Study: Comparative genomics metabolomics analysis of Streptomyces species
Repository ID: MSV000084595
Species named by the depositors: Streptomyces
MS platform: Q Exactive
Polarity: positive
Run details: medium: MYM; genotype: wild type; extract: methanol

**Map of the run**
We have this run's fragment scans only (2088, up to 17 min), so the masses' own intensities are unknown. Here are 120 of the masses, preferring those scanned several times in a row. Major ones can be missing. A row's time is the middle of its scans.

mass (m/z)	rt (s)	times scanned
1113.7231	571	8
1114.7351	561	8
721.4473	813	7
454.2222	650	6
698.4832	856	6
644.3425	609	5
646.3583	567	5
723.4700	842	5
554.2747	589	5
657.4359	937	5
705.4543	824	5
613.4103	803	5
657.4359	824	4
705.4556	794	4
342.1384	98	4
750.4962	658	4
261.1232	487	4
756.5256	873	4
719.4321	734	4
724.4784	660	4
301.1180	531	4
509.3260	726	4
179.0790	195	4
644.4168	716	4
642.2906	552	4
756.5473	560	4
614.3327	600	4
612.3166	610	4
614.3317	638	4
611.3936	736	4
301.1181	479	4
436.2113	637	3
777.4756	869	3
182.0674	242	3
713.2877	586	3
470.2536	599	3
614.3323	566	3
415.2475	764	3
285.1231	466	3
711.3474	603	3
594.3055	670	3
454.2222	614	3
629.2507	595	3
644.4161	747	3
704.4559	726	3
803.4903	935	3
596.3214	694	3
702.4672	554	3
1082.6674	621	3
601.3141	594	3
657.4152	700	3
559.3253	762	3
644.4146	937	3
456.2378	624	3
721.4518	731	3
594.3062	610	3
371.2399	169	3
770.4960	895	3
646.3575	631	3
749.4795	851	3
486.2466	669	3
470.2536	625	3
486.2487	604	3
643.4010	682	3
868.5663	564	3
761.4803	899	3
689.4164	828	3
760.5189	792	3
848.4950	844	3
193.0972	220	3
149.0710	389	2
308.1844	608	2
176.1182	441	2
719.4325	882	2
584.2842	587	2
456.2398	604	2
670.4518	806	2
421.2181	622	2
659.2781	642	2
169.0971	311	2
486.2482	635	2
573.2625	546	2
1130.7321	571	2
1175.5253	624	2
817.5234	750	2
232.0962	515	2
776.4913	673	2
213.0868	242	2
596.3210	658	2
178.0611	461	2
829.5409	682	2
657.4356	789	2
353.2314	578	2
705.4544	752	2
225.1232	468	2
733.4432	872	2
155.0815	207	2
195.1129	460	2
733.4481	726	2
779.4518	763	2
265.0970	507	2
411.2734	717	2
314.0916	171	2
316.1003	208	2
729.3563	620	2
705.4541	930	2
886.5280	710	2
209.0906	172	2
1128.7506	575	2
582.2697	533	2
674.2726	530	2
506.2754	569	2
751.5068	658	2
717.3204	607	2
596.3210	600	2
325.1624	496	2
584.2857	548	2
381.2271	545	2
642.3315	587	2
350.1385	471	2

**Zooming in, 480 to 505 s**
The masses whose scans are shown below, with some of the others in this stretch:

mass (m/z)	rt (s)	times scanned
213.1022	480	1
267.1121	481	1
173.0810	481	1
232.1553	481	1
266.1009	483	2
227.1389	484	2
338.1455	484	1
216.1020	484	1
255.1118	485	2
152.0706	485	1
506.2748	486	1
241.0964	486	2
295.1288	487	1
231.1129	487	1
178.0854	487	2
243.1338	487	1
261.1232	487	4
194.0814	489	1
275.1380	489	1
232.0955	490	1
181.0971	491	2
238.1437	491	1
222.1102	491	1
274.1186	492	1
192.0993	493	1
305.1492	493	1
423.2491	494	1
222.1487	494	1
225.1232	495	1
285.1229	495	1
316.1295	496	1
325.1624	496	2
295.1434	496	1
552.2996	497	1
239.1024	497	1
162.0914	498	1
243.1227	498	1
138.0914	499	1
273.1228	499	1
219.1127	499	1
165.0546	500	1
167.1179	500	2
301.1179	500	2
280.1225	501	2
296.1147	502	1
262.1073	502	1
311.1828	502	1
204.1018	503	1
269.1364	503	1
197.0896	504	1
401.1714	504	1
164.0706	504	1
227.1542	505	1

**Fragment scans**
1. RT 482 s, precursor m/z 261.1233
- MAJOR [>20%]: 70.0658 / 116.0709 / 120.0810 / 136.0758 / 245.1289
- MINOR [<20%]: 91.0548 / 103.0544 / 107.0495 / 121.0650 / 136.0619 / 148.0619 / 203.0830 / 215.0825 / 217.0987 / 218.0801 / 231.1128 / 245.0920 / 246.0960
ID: Fragments: 245.0920 C13H13N2O3+, 136.0758 C8H10NO+, 120.0810 C8H10N+, 116.0709 C5H10NO2+, 107.0495 C7H7O+, 70.0658 C4H8N+. Tentatively cyclo(tyrosyl-prolyl), O=C1NC(Cc2ccc(O)cc2)C(=O)N2CCCC12 or a related isomer (C14H16N2O3, [M+H]+). Likely class: Carboxylic acids and derivatives.

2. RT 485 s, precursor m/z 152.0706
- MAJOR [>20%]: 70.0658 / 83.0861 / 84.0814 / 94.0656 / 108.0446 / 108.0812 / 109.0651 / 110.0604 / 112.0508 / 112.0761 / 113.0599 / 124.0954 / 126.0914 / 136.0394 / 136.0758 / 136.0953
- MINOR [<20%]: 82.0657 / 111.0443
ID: Losses from the precursor: C2H2O to 110.0604, HNCO to 109.0651, CO2 to 108.0812. Peaks explained: 136.0394 C7H6NO2+, 110.0604 C6H8NO+, 94.0656 C6H8N+, 70.0658 C4H8N+. The ion is C8H10NO2+.

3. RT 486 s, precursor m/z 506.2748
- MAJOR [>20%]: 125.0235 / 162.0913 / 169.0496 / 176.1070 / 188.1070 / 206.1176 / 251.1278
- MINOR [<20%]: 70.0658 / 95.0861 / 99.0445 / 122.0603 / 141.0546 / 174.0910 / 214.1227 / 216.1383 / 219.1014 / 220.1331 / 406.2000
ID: Peaks explained: 176.1070 C11H14NO+, 169.0496 C8H9O4+. C27H40NO8+; most likely C27H39NO8 as [M+H]+. No structure assigned.

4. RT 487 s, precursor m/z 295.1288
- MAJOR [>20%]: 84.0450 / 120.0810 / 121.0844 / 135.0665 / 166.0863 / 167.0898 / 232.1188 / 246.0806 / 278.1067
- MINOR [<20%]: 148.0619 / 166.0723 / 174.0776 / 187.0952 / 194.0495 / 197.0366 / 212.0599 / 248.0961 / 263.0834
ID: Losses from the precursor: C5H7NO3 to 166.0863. C14H19N2O5+; most likely C14H18N2O5 as [M+H]+. No structure assigned.

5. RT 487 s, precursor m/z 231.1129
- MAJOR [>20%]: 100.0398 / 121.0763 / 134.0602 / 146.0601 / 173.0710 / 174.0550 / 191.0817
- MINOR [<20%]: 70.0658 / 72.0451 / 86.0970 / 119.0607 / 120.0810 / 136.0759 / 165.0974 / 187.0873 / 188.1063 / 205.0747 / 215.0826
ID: Assigned ions: 191.0817 C10H11N2O2+, 134.0602 C8H8NO+, 100.0398 C4H6NO2+. Ion formula probably C13H15N2O2+.

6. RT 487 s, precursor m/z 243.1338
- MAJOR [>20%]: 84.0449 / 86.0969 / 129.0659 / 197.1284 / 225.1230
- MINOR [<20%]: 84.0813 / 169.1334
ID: C11H19N2O4+; most likely C11H18N2O4 as [M+H]+. No structure assigned. Likely class: Carboxylic acids and derivatives.
Possible structures for C11H18N2O4 [M+H]+ (probability):
- 4% 3-(5-butan-2-yl-3,6-dioxopiperazin-2-yl)propanoic acid, CCC(C)C1NC(=O)C(CCC(=O)O)NC1=O
- 4% PyroglutamylIsoleucine, CCC(C)C(NC(=O)C1CCC(=O)N1)C(=O)O
- 4% Pyroglutamylleucine, CC(C)CC(NC(=O)C1CCC(=O)N1)C(=O)O
- 88% something else

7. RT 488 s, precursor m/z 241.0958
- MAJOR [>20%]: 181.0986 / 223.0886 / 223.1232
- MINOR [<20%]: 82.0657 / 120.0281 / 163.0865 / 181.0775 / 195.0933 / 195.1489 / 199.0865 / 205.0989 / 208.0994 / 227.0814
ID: Losses from the precursor: C2H2O to 199.0865. Fragments with one fitting formula: 163.0865 C9H11N2O+, 82.0657 C5H8N+. No confident formula. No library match.

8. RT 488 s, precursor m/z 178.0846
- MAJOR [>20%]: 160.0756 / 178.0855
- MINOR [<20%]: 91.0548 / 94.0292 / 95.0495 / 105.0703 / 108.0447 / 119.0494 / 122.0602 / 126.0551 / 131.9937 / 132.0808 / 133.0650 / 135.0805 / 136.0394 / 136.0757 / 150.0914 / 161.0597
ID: Losses from the precursor: H2O to 160.0756. Fragments with one fitting formula: 160.0756 C10H10NO+, 150.0914 C9H12NO+, 136.0757 C8H10NO+, 132.0808 C9H10N+, 122.0602 C7H8NO+. No confident formula. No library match.

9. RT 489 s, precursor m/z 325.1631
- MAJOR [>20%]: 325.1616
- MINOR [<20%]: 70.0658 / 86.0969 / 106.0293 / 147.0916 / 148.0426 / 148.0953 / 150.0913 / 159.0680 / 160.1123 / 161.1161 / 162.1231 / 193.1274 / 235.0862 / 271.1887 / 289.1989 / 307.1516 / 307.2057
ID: Fragments with one fitting formula: 160.1123 C11H14N+, 150.0913 C9H12NO+, 147.0916 C9H11N2+, 86.0969 C5H12N+, 70.0658 C4H8N+. No confident formula. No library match.

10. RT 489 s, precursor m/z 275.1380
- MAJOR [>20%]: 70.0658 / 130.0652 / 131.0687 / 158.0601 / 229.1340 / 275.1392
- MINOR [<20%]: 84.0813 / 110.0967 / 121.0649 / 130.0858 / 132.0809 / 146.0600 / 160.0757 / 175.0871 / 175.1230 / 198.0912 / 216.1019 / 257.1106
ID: Losses from the precursor: CH2O2 to 229.1340. Assigned product ions: 229.1340 C14H17N2O+, 158.0601 C10H8NO+, 130.0652 C9H8N+, 70.0658 C4H8N+. C15H19N2O3+; most likely C15H18N2O3 as [M+H]+. No structure assigned.

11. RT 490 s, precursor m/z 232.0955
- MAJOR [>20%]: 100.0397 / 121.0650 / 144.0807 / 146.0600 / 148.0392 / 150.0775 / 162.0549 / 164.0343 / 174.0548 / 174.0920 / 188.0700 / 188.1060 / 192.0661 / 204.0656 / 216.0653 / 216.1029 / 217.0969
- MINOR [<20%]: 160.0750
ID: Losses from the precursor: C2H4 to 204.0656, CO2 to 188.1060, C5H8 to 164.0343. Fragments with one fitting formula: 150.0775 C6H8N5+, 148.0392 C8H6NO2+, 144.0807 C10H10N+, 121.0650 C8H9O+, 100.0397 C4H6NO2+. No confident formula. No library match.

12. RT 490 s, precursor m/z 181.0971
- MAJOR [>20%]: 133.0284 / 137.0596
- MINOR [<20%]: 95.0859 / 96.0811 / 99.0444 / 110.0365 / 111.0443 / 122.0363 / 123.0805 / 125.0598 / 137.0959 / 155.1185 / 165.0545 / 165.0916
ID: Ion formula probably C9H13N2O2+. A better scan would help confirm this. Much of the strong signal is not assigned to this ion.

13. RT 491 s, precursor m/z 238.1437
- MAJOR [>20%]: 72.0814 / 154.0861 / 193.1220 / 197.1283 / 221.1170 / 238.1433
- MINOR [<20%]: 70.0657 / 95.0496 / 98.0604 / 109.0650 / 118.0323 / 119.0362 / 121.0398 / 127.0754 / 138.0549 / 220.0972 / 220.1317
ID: The ion is C13H20NO3+.

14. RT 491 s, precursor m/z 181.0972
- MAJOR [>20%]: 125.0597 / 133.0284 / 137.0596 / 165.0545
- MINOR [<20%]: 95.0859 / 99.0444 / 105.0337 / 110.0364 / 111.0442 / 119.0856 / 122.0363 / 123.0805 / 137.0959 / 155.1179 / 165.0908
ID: Ion formula probably C9H13N2O2+. A better scan would help confirm this. Much of the strong signal is not assigned to this ion.

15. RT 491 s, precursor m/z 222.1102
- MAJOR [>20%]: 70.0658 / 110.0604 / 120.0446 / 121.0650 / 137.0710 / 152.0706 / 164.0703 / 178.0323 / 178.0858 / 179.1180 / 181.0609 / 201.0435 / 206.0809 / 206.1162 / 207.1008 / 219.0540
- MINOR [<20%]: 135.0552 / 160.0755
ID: Ion formula probably C10H17NNaO3+. This ion alone may not settle the call.

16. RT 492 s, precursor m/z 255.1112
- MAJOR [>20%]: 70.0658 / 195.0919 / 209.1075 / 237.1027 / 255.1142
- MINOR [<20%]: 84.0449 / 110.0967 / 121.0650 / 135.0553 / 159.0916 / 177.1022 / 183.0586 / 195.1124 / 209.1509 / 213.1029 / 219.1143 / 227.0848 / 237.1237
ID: Assigned product ions: 237.1027 C15H13N2O+, 195.0919 C13H11N2+, 70.0658 C4H8N+. Ion formula probably C15H15N2O2+.

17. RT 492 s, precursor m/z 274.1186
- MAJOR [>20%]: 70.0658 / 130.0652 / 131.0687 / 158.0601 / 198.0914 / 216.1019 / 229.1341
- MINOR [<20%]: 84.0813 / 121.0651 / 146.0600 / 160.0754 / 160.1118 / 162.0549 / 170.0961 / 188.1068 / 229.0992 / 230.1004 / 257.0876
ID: Assigned ions: 216.1019 C13H14NO2+, 130.0652 C9H8N+, 70.0658 C4H8N+. Ion formula probably C14H16N3O3+.

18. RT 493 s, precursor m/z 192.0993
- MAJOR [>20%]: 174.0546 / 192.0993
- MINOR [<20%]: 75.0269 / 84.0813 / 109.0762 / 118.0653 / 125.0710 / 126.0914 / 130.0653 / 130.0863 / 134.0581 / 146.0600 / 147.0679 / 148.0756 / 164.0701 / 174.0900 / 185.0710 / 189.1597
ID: Losses from the precursor: H2O to 174.0900. Fragments with one fitting formula: 148.0756 C9H10NO+, 130.0863 C6H12NO2+, 125.0710 C6H9N2O+, 118.0653 C8H8N+, 84.0813 C5H10N+. No confident formula. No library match.

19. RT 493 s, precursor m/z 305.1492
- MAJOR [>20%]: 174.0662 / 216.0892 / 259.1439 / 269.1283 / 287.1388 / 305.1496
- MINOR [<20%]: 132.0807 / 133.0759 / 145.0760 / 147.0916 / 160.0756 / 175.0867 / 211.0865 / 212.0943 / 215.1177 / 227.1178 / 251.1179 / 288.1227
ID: Losses from the precursor: NH3 to 288.1227, H2O to 287.1388, 2 H2O to 269.1283, CH2O2 to 259.1439. Ion formula probably C16H21N2O4+. A better scan would help confirm this.
Possible structures (probability):
- 7% CNC(CCC(=O)O)C(=O)NC(Cc1ccccc1)C(=O)OC as [M+H-H2O]+
- 6% COC(=O)C(Cc1ccccc1)NC(=O)C1CCCN1C=O as [M+H]+
- 4% COC(=O)C(Cc1ccccc1)NC(=O)C1CCC(=O)N1C as [M+H]+ (in silico)
- 83% something else

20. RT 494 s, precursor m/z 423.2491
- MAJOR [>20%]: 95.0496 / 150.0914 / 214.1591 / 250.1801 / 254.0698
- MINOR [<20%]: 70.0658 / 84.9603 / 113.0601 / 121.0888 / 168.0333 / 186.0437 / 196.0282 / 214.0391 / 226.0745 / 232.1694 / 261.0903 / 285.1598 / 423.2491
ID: Assigned product ions: 250.1801 C15H24NO2+, 232.1694 C15H22NO+, 214.1591 C15H20N+, 150.0914 C9H12NO+, 95.0496 C6H7O+, 70.0658 C4H8N+. Ion formula probably C22H35N2O6+.

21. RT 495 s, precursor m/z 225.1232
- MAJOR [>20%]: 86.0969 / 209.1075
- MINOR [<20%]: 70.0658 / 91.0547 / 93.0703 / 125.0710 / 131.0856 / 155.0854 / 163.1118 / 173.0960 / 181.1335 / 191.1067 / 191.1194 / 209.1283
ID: Ion formula probably C11H17N2O3+. A better scan would help confirm this. Much of the strong signal is not assigned to this ion.

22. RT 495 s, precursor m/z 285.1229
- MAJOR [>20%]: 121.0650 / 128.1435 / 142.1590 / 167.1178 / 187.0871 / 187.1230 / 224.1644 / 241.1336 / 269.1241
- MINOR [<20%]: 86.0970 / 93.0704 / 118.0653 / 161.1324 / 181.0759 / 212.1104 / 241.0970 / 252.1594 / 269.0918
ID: Losses from the precursor: CO2 to 241.1336. Ion formula probably C16H17N2O3+. A better scan would help confirm this.
Possible structures for C16H16N2O3 [M+H]+ (probability):
- 26% Fusarindole D, O=C(CCC(O)CO)c1nccc2c1[nH]c1ccccc12
- 5% Fusarindole E, O=C(c1nccc2c1[nH]c1ccccc12)C(O)CCCO
- 69% something else

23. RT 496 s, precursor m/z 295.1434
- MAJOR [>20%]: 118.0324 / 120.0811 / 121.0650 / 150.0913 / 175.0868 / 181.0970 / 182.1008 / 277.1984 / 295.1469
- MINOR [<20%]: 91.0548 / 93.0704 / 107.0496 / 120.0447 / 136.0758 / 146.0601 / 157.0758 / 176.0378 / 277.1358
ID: Fragments with one fitting formula: 150.0913 C9H12NO+, 121.0650 C8H9O+, 120.0811 C8H10N+, 107.0496 C7H7O+, 93.0704 C7H9+. No confident formula. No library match.

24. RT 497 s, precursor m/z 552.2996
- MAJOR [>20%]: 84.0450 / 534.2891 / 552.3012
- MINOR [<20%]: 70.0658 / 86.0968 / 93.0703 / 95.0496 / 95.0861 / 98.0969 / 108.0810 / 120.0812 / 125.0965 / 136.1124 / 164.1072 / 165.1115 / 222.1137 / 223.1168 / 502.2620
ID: Losses from the precursor: H2O to 534.2891. Fragments with one fitting formula: 164.1072 C10H14NO+, 108.0810 C7H10N+, 98.0969 C6H12N+, 84.0450 C4H6NO+, 70.0658 C4H8N+. No confident formula. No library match.

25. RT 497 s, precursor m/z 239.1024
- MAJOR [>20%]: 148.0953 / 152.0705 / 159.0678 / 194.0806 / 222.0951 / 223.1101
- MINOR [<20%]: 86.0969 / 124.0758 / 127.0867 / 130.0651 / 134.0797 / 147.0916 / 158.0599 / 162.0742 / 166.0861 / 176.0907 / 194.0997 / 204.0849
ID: Losses from the precursor: CH3NO to 194.0806. The ion is C11H15N2O4+. A better scan would help confirm this. Much of the strong signal is not assigned to this ion.

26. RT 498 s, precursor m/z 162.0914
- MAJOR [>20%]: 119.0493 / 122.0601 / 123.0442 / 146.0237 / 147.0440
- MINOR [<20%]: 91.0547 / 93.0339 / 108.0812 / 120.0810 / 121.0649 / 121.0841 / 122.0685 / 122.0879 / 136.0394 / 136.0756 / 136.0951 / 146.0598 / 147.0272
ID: Losses from the precursor: C2H2O to 120.0810. Peaks explained: 122.0601 C7H8NO+, 119.0493 C8H7O+. Ion formula probably C10H12NO+. Much of the strong signal is not assigned to this ion.

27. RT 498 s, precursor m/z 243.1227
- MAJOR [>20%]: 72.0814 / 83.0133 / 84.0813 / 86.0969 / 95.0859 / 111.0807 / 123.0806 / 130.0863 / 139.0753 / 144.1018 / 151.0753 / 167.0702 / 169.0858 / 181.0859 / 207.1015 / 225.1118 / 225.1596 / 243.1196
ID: Losses from the precursor: H2O to 225.1118, 2 H2O to 207.1015, C5H8O4 to 111.0807. Fragments with one fitting formula: 123.0806 C8H11O+, 95.0859 C7H11+, 86.0969 C5H12N+, 83.0133 C4H3O2+, 72.0814 C4H10N+. No confident formula. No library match.

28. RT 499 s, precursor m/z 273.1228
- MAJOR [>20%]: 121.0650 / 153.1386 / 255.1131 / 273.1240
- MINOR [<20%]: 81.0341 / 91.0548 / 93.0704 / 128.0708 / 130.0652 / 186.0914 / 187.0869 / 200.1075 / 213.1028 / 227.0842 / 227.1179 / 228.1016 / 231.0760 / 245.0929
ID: Losses from the precursor: H2O to 255.1131, C2H4 to 245.0929, CH3NO to 228.1016, CH2O2 to 227.1179. C15H17N2O3+; most likely C15H16N2O3 as [M+H]+. No structure assigned. A better scan would help confirm this.

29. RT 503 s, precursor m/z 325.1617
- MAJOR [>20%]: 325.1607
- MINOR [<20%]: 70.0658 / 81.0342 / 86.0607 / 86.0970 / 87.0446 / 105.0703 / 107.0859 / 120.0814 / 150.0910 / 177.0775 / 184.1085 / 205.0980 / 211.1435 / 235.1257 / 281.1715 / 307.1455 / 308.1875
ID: Losses from the precursor: CO2 to 281.1715. Fragments with one fitting formula: 120.0814 C8H10N+, 107.0859 C8H11+, 87.0446 C4H7O2+, 86.0970 C5H12N+, 81.0342 C5H5O+. No confident formula. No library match.

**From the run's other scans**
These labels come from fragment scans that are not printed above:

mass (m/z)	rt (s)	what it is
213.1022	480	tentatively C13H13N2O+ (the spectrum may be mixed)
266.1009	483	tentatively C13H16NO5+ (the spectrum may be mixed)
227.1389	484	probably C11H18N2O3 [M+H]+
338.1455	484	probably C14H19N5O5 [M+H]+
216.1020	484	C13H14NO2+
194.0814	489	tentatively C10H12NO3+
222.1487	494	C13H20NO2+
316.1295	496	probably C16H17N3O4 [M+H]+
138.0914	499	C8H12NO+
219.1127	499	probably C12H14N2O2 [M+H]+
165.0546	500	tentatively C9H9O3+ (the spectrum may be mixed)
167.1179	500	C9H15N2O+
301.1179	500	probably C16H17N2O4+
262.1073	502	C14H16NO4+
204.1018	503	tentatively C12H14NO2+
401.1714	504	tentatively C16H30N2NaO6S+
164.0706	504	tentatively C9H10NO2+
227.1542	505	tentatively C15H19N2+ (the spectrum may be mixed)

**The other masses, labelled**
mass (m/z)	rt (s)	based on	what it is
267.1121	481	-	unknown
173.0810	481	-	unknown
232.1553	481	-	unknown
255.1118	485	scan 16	tentatively C15H15N2O2+
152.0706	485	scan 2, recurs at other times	C8H10NO2+ (perhaps background, or a peak's tail)
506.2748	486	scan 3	probably C27H39NO8 [M+H]+
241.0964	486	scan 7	unknown
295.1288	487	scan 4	probably C14H18N2O5 [M+H]+
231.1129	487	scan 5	tentatively C13H15N2O2+
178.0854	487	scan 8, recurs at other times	unknown (perhaps background, or a peak's tail)
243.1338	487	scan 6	probably C11H18N2O4 [M+H]+
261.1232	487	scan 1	tentatively cyclo(tyrosyl-prolyl) or an isomer, C14H16N2O3 [M+H]+
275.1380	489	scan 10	probably C15H18N2O3 [M+H]+
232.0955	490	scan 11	unknown
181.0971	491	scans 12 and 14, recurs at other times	tentatively C9H13N2O2+ (the spectrum may be mixed) (perhaps background, or a peak's tail)
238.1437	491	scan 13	C13H20NO3+
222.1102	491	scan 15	tentatively C10H17NNaO3+
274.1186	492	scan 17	tentatively C14H16N3O3+
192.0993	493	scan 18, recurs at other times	unknown (perhaps background, or a peak's tail)
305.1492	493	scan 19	tentatively C16H21N2O4+
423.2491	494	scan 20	tentatively C22H35N2O6+
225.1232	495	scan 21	tentatively C11H17N2O3+ (the spectrum may be mixed)
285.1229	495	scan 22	tentatively C16H17N2O3+
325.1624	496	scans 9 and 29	unknown
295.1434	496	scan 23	unknown
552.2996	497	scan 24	unknown
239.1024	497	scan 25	probably C11H15N2O4+ (the spectrum may be mixed)
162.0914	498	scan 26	tentatively C10H12NO+ (the spectrum may be mixed)
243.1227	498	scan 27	unknown
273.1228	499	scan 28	probably C15H16N2O3 [M+H]+
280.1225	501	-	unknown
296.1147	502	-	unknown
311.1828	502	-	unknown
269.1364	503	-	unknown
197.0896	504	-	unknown